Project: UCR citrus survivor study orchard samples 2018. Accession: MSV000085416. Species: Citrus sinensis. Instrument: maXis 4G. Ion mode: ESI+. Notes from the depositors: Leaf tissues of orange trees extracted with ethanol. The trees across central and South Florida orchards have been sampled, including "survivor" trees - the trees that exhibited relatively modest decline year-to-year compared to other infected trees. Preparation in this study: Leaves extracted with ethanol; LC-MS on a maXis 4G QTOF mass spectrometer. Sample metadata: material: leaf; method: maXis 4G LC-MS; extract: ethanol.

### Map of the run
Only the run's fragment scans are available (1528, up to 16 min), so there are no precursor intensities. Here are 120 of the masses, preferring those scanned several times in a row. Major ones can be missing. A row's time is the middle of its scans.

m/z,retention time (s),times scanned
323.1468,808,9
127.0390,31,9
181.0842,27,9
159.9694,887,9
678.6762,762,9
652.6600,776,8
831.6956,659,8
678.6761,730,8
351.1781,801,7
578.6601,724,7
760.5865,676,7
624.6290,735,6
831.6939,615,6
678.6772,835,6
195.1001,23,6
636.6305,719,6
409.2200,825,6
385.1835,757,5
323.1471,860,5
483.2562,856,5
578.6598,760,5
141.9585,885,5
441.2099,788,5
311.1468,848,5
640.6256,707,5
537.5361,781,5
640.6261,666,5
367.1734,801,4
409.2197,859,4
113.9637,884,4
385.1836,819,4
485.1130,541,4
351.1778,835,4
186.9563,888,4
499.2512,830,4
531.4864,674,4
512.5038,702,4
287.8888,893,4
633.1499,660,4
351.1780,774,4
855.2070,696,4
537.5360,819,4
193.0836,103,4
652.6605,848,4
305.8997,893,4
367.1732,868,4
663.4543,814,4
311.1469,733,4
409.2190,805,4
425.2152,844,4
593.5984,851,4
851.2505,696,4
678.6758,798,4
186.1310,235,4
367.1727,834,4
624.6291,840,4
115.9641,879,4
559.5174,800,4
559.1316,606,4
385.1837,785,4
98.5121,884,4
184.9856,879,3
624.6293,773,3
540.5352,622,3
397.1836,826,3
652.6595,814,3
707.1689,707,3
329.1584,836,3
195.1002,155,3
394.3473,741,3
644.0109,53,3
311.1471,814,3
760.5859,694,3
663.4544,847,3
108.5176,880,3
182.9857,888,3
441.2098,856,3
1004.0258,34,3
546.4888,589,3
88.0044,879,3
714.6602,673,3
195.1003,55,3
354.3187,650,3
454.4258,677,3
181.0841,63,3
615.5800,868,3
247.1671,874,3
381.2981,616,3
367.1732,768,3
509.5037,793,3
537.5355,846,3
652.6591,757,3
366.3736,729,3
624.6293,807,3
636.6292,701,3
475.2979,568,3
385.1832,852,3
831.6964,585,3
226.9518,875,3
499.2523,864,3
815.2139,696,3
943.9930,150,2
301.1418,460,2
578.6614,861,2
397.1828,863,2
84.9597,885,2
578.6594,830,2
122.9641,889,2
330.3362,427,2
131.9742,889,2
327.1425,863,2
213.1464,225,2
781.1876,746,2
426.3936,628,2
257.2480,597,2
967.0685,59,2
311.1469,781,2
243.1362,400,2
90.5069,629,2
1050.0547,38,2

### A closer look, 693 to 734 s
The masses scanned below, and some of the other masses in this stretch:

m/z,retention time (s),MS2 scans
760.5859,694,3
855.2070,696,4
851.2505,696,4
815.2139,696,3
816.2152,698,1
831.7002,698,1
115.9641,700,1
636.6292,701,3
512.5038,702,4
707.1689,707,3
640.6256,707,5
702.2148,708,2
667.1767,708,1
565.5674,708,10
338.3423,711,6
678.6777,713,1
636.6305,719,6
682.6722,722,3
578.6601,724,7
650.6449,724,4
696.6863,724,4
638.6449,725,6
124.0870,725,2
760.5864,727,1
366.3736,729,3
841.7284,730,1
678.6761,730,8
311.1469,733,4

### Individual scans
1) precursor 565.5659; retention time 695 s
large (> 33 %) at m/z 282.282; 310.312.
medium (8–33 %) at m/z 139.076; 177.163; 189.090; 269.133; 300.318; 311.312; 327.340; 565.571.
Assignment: Best ion formula, uncertain: C36H73N2O2+.

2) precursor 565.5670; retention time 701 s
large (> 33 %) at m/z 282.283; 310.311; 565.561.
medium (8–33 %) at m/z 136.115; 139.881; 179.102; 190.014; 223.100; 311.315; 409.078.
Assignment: Best ion formula, uncertain: C36H73N2O2+.

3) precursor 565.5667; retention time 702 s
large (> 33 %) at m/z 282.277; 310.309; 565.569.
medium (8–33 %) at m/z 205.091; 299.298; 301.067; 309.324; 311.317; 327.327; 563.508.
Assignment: Best ion formula, uncertain: C36H73N2O2+.

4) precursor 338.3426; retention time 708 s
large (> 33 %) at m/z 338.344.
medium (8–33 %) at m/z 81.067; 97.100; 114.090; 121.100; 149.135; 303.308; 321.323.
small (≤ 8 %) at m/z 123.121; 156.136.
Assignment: Formula: undetermined. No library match.

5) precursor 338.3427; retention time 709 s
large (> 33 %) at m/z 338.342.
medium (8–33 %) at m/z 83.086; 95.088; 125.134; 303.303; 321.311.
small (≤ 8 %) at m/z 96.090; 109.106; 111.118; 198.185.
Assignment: Best ion formula, uncertain: C22H44NO+.

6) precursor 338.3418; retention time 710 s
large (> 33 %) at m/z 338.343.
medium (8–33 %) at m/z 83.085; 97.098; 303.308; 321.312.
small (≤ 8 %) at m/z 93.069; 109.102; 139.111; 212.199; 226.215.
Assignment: Composition C22H44NO+; not identified further.

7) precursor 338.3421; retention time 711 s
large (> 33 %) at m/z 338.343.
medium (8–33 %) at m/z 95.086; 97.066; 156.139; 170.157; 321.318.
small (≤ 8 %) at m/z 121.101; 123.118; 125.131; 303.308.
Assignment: Best ion formula, uncertain: C22H44NO+.

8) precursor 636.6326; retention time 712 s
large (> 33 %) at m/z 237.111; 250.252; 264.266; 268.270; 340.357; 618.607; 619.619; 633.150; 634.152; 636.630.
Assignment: Best ion formula, uncertain: C41H82NO3+. This scan alone may not settle the call. Some main peaks are unassigned, so the spectrum may be mixed.

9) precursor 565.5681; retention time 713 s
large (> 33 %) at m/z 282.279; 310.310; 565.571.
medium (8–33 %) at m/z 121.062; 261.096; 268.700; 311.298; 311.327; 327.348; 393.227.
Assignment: Tentative formulas, best first: C36H73N2O2+ 0.18. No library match.

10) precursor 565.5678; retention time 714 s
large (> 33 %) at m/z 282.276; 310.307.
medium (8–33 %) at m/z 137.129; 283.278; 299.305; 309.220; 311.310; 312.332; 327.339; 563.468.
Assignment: Best ion formula, uncertain: C36H73N2O2+. Some main peaks are unassigned, so the spectrum may be mixed.

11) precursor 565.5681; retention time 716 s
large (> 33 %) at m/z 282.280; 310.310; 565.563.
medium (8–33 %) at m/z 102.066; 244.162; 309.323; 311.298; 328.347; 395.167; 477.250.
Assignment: Tentative formulas, best first: C36H73N2O2+ 0.15. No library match.

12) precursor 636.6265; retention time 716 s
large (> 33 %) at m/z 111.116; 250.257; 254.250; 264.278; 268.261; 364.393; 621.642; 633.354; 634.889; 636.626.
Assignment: Best ion formula, uncertain: C41H82NO3+. This scan alone may not settle the call. Some main peaks are unassigned, so the spectrum may be mixed.

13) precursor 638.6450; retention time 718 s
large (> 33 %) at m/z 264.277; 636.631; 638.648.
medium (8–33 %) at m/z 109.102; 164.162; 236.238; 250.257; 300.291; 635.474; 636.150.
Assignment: Low-mass fragments fit 109.102 C8H13+. Formula: undetermined. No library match.

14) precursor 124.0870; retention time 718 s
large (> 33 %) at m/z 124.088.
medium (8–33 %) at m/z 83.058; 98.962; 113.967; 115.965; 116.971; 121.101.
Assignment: Likely inorganic or metal-containing ion.

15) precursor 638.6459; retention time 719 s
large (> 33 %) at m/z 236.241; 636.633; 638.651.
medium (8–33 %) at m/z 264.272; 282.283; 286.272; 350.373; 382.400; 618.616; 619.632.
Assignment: Formula: undetermined. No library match.

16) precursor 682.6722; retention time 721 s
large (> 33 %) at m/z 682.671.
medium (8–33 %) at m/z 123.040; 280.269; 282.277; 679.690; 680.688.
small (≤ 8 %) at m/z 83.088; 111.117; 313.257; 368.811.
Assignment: Best ion formula, uncertain: C43H88NO4+. Another ion of the same compound would help confirm this.

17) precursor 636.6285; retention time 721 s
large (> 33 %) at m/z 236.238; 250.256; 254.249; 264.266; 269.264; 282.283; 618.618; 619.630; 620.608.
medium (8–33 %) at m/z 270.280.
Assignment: Likely the lipid Cer 41:1;O2 (C41H81NO3, [M+H]+). Some main peaks are unassigned, so the spectrum may be mixed.

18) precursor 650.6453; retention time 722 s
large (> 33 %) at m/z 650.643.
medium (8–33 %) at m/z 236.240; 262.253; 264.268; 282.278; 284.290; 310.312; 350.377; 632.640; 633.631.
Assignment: Fragments are those of a ceramide. Mass fits Cer 42:1;O2, C42H83NO3, as [M+H]+.
Peak assignments:
  m/z 262.253 C18H32N+
  m/z 264.268 C18H34N+
  m/z 282.278 C18H36NO+
  m/z 350.377 C24H48N+
  m/z 650.643 C42H84NO3+ (precursor)

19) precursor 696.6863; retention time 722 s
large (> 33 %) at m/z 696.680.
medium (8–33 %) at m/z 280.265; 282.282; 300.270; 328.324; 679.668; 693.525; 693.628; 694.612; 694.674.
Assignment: Formula: undetermined. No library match.

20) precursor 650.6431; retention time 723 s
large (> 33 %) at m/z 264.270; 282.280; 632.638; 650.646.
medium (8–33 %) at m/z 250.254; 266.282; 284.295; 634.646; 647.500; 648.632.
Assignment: Lipid: Cer 18:1;O2/24:0 (C42H83NO3, [M+H]+).
Peak assignments:
  m/z 250.254 C17H32N+
  m/z 282.280 C18H36NO+
  m/z 284.295 C18H38NO+
  m/z 650.646 C42H84NO3+ (precursor)

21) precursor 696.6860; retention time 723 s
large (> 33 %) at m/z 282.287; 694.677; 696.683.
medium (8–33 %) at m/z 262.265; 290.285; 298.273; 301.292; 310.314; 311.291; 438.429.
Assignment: Best ion formula, uncertain: C44H90NO4+.

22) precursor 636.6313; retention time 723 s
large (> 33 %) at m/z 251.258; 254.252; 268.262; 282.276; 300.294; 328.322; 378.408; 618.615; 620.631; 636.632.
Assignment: Best ion formula, uncertain: C41H82NO3+. This scan alone may not settle the call. Some main peaks are unassigned, so the spectrum may be mixed.

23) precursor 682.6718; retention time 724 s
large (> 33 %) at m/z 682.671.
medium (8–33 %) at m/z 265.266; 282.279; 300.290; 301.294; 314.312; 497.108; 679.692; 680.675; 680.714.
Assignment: Best ion formula, uncertain: C43H88NO4+. Another ion of the same compound would help confirm this.

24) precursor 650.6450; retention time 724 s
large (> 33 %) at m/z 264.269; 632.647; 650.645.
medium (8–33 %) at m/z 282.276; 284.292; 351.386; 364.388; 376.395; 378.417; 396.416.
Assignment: C42H84NO3+; most likely C42H83NO3 as [M+H]+. No structure assigned.

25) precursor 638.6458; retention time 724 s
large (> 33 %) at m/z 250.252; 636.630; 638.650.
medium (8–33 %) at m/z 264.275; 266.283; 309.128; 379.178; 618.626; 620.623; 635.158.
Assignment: Tentative formulas, best first: C41H84NO3+ 0.25. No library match.

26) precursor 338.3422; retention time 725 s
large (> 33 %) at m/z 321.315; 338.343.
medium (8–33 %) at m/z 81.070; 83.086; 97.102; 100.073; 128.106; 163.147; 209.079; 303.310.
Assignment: A weak lead: FA 22:1 amide, C22H43NO, [M+H]+.

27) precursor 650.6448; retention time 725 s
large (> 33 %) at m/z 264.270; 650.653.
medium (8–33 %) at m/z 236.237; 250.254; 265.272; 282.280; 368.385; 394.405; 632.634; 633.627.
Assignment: [M+H]+ of Cer 18:1;O2/24:0, C42H83NO3 (rule-based lipid annotation).
Peak assignments:
  m/z 236.237 C16H30N+
  m/z 282.280 C18H36NO+
  m/z 394.405 C26H52NO+
  m/z 632.634 C42H82NO2+

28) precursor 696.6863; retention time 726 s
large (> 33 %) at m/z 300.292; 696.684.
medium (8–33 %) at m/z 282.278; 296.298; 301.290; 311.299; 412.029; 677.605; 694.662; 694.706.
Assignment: Best ion formula, uncertain: C44H90NO4+.

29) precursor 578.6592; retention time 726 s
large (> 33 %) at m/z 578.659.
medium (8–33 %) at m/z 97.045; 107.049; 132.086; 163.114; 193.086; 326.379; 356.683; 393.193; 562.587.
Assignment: Best ion formula, uncertain: C40H84N+. Some main peaks are unassigned, so the spectrum may be mixed.

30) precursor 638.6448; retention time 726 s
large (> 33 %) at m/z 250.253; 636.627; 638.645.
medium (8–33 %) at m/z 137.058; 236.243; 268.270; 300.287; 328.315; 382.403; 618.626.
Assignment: Best ion formula, uncertain: C41H84NO3+.

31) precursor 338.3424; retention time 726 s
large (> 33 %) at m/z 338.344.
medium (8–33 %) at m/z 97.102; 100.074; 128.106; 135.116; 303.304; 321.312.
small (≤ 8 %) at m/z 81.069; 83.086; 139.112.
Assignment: Composition C22H44NO+; not identified further.

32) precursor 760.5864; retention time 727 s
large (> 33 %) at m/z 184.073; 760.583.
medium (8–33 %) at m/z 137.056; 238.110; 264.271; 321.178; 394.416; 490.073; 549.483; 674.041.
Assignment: Composition C42H83NO8P+; not identified further.

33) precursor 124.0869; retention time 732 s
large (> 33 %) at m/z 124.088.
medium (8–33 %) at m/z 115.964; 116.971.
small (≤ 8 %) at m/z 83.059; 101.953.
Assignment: Best ion formula, uncertain: C6H10N3+.

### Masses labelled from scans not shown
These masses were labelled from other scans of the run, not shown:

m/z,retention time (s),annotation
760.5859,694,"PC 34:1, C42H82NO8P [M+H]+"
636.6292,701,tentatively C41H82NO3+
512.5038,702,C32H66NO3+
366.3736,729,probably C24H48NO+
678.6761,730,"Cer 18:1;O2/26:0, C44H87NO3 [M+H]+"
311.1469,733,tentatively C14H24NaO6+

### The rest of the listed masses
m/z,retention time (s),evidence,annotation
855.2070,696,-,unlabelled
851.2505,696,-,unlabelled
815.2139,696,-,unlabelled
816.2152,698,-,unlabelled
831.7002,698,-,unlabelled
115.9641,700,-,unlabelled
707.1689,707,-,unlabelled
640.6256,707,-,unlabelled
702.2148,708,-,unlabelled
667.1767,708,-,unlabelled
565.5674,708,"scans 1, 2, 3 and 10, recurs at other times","tentatively C36H73N2O2+ (perhaps background, or a peak's tail)"
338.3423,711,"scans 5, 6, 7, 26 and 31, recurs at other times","tentatively FA 22:1 amide, C22H43NO [M+H]+, usually a lab contaminant (perhaps background, or a peak's tail)"
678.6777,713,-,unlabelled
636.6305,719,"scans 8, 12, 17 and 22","likely Cer 41:1;O2, C41H81NO3 [M+H]+ (the spectrum may be mixed)"
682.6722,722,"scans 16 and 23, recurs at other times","tentatively C43H88NO4+ (perhaps background, or a peak's tail)"
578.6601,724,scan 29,tentatively C40H84N+ (the spectrum may be mixed)
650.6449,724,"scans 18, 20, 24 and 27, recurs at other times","Cer 42:1;O2, C42H83NO3 [M+H]+ (perhaps background, or a peak's tail)"
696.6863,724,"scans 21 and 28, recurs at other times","tentatively C44H90NO4+ (perhaps background, or a peak's tail)"
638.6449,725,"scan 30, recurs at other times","tentatively C41H84NO3+ (perhaps background, or a peak's tail)"
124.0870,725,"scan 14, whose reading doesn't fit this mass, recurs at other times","unlabelled (perhaps background, or a peak's tail)"
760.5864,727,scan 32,probably C42H83NO8P+
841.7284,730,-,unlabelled